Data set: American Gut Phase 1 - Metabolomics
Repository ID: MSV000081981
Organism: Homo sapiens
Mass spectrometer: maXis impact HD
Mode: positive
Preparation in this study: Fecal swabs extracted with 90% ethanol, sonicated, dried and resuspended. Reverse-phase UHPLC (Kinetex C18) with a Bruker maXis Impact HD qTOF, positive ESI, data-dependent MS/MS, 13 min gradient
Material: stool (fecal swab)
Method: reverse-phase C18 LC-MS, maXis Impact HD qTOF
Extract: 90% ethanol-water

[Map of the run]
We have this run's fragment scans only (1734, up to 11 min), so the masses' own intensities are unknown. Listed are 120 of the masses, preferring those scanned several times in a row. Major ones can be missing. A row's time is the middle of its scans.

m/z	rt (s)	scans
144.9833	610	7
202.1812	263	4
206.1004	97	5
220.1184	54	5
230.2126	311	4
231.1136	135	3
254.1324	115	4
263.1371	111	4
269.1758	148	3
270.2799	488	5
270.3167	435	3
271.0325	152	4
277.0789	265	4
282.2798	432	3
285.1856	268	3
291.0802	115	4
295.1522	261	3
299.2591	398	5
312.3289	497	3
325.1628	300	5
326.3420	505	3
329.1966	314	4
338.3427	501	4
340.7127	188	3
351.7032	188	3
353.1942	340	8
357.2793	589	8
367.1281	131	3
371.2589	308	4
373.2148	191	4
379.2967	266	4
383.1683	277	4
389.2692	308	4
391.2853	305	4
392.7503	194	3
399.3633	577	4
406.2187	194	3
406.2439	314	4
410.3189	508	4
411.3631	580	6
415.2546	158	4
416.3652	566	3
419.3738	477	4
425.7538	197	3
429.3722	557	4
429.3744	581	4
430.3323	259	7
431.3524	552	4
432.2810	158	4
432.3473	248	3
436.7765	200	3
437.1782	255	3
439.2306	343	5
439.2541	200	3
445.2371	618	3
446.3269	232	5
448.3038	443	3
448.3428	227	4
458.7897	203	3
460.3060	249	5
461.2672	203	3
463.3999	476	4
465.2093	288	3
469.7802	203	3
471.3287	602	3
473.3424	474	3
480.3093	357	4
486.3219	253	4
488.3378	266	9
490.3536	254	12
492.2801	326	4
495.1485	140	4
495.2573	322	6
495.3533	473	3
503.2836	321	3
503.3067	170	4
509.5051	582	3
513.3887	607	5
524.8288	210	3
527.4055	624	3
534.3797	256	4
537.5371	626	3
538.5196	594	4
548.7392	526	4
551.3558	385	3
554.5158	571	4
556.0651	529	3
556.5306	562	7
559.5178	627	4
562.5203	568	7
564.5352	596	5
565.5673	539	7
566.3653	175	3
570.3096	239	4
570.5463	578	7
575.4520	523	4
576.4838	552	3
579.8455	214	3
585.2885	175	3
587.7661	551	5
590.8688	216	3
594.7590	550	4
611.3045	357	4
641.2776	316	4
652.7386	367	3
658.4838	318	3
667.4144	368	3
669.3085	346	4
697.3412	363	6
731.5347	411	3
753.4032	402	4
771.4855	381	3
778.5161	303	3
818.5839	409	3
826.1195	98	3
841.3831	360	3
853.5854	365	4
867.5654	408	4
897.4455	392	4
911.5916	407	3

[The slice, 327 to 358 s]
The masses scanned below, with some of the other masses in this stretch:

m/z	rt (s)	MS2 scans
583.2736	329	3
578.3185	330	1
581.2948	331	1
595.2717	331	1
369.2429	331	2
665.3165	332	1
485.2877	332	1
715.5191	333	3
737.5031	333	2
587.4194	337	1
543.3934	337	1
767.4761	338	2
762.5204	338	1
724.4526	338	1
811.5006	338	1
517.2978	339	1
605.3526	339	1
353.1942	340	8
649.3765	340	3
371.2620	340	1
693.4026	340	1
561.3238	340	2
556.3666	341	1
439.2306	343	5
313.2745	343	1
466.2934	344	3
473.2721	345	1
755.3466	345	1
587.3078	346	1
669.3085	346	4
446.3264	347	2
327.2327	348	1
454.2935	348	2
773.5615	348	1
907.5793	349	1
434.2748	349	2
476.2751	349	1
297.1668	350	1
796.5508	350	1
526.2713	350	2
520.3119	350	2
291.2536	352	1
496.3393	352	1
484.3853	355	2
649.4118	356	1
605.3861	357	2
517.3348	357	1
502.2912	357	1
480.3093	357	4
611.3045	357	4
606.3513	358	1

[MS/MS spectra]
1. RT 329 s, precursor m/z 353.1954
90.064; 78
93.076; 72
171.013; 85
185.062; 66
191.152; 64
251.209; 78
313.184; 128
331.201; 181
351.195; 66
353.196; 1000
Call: Best ion formula, uncertain: C17H30NaO6+. This scan alone may not settle the call.

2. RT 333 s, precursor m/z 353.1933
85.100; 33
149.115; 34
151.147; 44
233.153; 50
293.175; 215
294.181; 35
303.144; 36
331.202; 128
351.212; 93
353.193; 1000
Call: Composition C17H30NaO6+; not identified further. This scan alone may not settle the call.

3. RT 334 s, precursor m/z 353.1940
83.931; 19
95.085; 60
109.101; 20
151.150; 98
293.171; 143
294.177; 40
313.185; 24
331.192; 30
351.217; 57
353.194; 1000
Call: Composition C17H30NaO6+; not identified further. This scan alone may not settle the call.

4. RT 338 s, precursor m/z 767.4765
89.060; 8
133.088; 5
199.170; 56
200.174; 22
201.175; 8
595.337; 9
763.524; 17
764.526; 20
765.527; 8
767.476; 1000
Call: Tentatively CCCCCCCCCC(=O)OCCOCCOCCOCCOCCOCCOCCOCCOCCOCCOCCOCCOCCO (C36H72O15, [M+Na]+).

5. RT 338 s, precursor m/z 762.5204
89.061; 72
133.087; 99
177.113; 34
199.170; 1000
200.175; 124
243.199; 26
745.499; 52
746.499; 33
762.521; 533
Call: Appears at about the same time as scan 4, and the two masses fit one molecule, C36H72O15, as [M+Na]+ there and [M+NH4]+ here. Likely CCCCCCCCCC(=O)OCCOCCOCCOCCOCCOCCOCCOCCOCCOCCOCCOCCOCCO (C36H72O15, [M+NH4]+). Confidence 0.73. Class: Fatty Acyls.
Peak formulas, by exact mass: 762.521: C36H76NO15+ precursor | 745.499: C36H73O15+ (loss of NH3) | 199.170: C12H23O2+ (*CCOC(=O)CCCCCCCCC)
Candidates for C36H72O15 [M+NH4]+, with the chance of each: 0.73 CCCCCCCCCC(=O)OCCOCCOCCOCCOCCOCCOCCOCCOCCOCCOCCOCCOCCO | 0.27 none of these

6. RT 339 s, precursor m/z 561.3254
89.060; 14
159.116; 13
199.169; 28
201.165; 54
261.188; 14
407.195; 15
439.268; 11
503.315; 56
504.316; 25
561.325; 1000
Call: Composition C26H50NaO11+; not identified further. This scan alone may not settle the call.

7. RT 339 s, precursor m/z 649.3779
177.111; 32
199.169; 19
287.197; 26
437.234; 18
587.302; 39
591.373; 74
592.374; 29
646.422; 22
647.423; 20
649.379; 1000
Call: Best ion formula, uncertain: C30H58NaO13+. This scan alone may not settle the call.

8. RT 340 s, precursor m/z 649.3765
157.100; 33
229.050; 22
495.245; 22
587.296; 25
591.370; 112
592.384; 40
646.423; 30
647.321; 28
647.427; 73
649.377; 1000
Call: Best ion formula, uncertain: C30H58NaO13+. This scan alone may not settle the call.

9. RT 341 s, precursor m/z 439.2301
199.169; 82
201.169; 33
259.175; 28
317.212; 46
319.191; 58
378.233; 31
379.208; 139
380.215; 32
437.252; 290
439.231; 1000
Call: Best ion formula, uncertain: C21H36NaO8+. This scan alone may not settle the call.

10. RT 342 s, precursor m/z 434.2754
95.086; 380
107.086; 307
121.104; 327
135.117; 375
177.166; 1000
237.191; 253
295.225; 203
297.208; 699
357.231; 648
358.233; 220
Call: Composition C21H40NO8+; not identified further. This scan alone may not settle the call.

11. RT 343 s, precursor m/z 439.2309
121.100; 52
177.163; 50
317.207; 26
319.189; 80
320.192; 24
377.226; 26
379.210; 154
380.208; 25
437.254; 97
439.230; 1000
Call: Best ion formula, uncertain: C21H36NaO8+. This scan alone may not settle the call. Confidence 0.88.
Peak formulas, by exact mass: 439.230: C21H36NaO8+ precursor | 379.210: C19H32NaO6+ (loss of C2H4O2) | 319.189: C17H28NaO4+ (loss of C4H8O4)

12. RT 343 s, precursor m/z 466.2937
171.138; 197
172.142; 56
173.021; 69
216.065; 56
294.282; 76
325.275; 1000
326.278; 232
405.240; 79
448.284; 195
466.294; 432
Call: lysophosphatidylethanolamine; LPE 17:1; C22H44NO7P; [M+H]+. Double-bond position and branching are not determined.
Peak formulas, by exact mass: 466.294: C22H45NO7P+ precursor | 448.284: C22H43NO6P+ (loss of H2O) | 405.240: C20H38O6P+ (loss of C2H7NO) | 325.275: C20H37O3+ (loss of C2H8NO4P) | 173.021: C3H10O6P+ | 171.138: C10H19O2+

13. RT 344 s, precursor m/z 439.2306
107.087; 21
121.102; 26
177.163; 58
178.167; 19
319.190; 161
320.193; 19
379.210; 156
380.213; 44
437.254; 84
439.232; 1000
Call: Best ion formula, uncertain: C21H36NaO8+. This scan alone may not settle the call. Confidence 0.88.
Peak formulas, by exact mass: 439.232: C21H36NaO8+ precursor | 379.210: C19H32NaO6+ (loss of C2H4O2) | 319.190: C19H27O4+ | 177.163: C13H21+ | 121.102: C9H13+ | 107.087: C8H11+

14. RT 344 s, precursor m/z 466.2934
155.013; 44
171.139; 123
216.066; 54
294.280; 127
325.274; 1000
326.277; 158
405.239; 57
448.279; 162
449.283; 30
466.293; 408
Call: Level 3: LPE 17:1 | C22H44NO7P | [M+H]+.
Peak formulas, by exact mass: 466.293: C22H45NO7P+ precursor | 325.274: C20H37O3+ (loss of C2H8NO4P) | 294.280: C19H36NO+ (loss of C3H9O6P) | 171.139: C10H19O2+

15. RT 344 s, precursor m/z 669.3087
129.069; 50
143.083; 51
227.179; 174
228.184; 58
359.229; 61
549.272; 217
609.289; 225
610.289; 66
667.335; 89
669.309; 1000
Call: Best ion formula, uncertain: C31H50NaO14+.

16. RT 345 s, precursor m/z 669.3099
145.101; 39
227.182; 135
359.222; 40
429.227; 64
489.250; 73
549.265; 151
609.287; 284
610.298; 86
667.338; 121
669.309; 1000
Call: Best ion formula, uncertain: C31H50NaO14+. This scan alone may not settle the call.

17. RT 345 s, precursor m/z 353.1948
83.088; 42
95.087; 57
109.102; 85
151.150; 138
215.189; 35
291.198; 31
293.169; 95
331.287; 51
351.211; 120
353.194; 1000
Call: Best ion formula, uncertain: C17H30NaO6+. This scan alone may not settle the call.

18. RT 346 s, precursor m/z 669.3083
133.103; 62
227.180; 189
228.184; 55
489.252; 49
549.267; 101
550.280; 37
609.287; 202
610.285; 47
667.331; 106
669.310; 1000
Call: Best ion formula, uncertain: C31H50NaO14+.

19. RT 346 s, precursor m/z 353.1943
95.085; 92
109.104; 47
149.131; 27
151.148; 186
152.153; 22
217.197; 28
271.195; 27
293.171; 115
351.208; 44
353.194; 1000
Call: Best ion formula, uncertain: C17H30NaO6+. Confidence 0.78.
Peak formulas, by exact mass: 353.194: C17H30NaO6+ precursor | 151.148: C11H19+ | 95.085: C7H11+

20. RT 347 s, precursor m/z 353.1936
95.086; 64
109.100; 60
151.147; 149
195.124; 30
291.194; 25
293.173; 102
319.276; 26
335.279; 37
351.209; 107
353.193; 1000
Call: Best ion formula, uncertain: C17H30NaO6+. This scan alone may not settle the call.

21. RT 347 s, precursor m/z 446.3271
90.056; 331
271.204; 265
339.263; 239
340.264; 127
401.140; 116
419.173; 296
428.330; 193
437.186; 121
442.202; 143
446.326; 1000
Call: Best ion formula, uncertain: C27H44NO4+.

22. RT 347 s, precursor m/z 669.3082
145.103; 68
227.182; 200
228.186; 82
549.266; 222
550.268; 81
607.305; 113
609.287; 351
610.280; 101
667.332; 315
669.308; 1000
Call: Best ion formula, uncertain: C31H50NaO14+. This scan alone may not settle the call.

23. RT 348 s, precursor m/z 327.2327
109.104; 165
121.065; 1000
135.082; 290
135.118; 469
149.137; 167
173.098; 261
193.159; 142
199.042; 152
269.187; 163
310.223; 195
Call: C22H31O2+; most likely C22H30O2 as [M+H]+. No structure assigned. Confidence 0.79.
Peak formulas, by exact mass: 193.159: C13H21O+ (loss of C9H10O) | 135.118: C10H15+ (loss of C12H16O2) | 121.065: C8H9O+
Candidates for C22H30O2 [M+H]+, with the chance of each: 0.14 CC(C=O)C1CCC2C3CCC4=CC(=O)C=CC4(C)C3CCC12C | 0.10 CC(CO)C1CCC2C3C=CC4=CC(=O)C=CC4(C)C3CCC12C | 0.09 C=CCC1CC2=CC(=O)C=CC2(C)C2CCC3(C)C(O)CCC3C12 | 0.05 CC(=O)C1(C)CCC2C3CCC4=CC(=O)C=CC4(C)C3CC(C)C21 | 0.62 none of these

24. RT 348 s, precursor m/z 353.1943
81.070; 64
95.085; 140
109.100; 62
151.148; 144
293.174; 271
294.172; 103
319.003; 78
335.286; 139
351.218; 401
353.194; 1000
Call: Best ion formula, uncertain: C17H30NaO6+.

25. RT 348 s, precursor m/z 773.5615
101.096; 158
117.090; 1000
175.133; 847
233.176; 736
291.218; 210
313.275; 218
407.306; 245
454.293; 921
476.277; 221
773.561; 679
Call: Best ion formula, uncertain: C39H81O14+. This scan alone may not settle the call.

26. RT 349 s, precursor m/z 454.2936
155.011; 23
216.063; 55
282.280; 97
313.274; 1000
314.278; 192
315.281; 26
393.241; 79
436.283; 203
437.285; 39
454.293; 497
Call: lysophosphatidylethanolamine; LPE 16:0; C21H44NO7P; [M+H]+.
Peak formulas, by exact mass: 454.293: C21H45NO7P+ precursor | 436.283: C21H43NO6P+ (loss of H2O) | 393.241: C19H38O6P+ (loss of C2H7NO) | 313.274: C19H37O3+ (loss of C2H8NO4P) | 282.280: C18H36NO+ (loss of C3H9O6P) | 216.063: C5H15NO6P+

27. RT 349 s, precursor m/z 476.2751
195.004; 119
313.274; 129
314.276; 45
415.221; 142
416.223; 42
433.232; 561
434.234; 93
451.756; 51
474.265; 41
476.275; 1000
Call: Appears at about the same time as scan 26, and together they fit one molecule, C21H44NO7P, as [M+H]+ there and [M+Na]+ here. The ion is then C21H44NNaO7P+.

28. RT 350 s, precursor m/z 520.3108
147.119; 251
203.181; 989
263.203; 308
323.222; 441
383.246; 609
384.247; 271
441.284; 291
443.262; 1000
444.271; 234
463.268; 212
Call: Composition C25H46NO10+; not identified further. This scan alone may not settle the call.

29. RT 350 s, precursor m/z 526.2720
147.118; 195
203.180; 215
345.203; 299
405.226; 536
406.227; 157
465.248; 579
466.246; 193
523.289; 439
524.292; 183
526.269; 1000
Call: By mass alone: 147.118 C11H15+. No formula scored well. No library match.

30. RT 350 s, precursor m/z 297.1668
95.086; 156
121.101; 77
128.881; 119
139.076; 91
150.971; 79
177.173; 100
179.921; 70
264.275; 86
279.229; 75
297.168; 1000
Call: By mass alone: 121.101 C9H13+, 95.086 C7H11+. No formula scored well. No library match.

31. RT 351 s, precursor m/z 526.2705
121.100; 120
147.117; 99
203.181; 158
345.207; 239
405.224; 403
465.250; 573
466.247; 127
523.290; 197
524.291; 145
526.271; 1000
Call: By mass alone: 147.117 C11H15+. No formula scored well. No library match.

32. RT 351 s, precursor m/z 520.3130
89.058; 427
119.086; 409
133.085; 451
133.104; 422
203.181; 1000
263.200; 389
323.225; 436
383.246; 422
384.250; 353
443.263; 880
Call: Composition C25H46NO10+; not identified further. This scan alone may not settle the call.

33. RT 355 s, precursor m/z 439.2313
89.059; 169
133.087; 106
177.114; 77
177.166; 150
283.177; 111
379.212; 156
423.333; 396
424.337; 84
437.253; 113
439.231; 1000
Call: C21H36NaO8+; most likely C21H36O8 as [M+Na]+. No structure assigned.

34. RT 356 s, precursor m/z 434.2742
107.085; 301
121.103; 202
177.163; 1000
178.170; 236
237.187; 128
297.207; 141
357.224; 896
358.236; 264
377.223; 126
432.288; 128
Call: Best ion formula, uncertain: C21H40NO8+. This scan alone may not settle the call.

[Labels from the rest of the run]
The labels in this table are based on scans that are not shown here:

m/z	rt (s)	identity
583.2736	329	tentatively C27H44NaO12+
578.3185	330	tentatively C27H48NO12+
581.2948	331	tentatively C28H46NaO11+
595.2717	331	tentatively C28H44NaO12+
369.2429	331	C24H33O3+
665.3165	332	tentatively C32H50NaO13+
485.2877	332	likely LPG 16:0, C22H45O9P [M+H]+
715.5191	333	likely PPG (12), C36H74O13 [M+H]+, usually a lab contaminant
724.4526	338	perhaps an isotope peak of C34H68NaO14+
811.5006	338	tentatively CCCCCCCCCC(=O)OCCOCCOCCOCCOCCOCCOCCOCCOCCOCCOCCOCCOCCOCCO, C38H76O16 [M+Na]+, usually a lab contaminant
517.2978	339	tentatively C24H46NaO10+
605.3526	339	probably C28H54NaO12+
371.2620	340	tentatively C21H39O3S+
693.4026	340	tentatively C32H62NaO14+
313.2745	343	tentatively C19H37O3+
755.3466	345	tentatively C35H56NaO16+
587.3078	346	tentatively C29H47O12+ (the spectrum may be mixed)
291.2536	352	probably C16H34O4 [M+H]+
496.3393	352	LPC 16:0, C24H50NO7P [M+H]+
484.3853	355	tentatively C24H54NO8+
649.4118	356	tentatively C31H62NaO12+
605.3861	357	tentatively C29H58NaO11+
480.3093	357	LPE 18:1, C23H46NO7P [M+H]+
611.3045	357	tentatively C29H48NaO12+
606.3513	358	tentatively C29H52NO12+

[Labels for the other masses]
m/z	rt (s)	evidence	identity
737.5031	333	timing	probably [M+Na]+ of the molecule that gives 715.5191 (likely PPG (12)), usually a lab contaminant
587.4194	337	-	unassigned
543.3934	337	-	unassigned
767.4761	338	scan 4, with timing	probably [M+Na]+ of the molecule that gives 762.5204 (C36H72O15), usually a lab contaminant
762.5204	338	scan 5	likely CCCCCCCCCC(=O)OCCOCCOCCOCCOCCOCCOCCOCCOCCOCCOCCOCCOCCO, C36H72O15 [M+NH4]+, usually a lab contaminant
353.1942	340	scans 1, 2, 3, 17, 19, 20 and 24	tentatively C17H30NaO6+
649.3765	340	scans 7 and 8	tentatively C30H58NaO13+
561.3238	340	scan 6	probably C26H50NaO11+
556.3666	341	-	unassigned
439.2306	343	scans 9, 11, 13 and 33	probably C21H36O8 [M+Na]+
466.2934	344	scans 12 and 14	LPE 17:1, C22H44NO7P [M+H]+
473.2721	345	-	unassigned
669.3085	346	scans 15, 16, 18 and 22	tentatively C31H50NaO14+
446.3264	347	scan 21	tentatively C27H44NO4+
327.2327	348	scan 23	probably C22H30O2 [M+H]+
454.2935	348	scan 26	LPE 16:0, C21H44NO7P [M+H]+
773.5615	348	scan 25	tentatively C39H81O14+
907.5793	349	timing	probably [2M+H]+ of the molecule that gives 454.2935 (LPE 16:0)
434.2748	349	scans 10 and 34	probably C21H40NO8+
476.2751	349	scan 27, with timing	probably [M+Na]+ of the molecule that gives 454.2935 (LPE 16:0)
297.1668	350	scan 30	unassigned
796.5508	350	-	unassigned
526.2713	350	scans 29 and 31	unassigned
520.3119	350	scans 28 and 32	probably C25H46NO10+
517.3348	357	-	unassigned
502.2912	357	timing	probably [M+Na]+ of the molecule that gives 480.3093 (LPE 18:1)

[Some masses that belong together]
- At 333 s, 2 masses probably come from one molecule, likely PPG (12) (C36H74O13), usually a lab contaminant: 715.5191 [M+H]+ and 737.5031 [M+Na]+.
- At 338 s, 2 masses probably come from one molecule, likely CCCCCCCCCC(=O)OCCOCCOCCOCCOCCOCCOCCOCCOCCOCCOCCOCCOCCO (C36H72O15), usually a lab contaminant: 762.5204 [M+NH4]+ and 767.4761 [M+Na]+.
- At 348 s, 3 masses probably come from one molecule, LPE 16:0 (C21H44NO7P): 454.2935 [M+H]+, 476.2751 [M+Na]+ and 907.5793 [2M+H]+.
- At 357 s, 2 masses probably come from one molecule, LPE 18:1 (C23H46NO7P): 480.3093 [M+H]+ and 502.2912 [M+Na]+.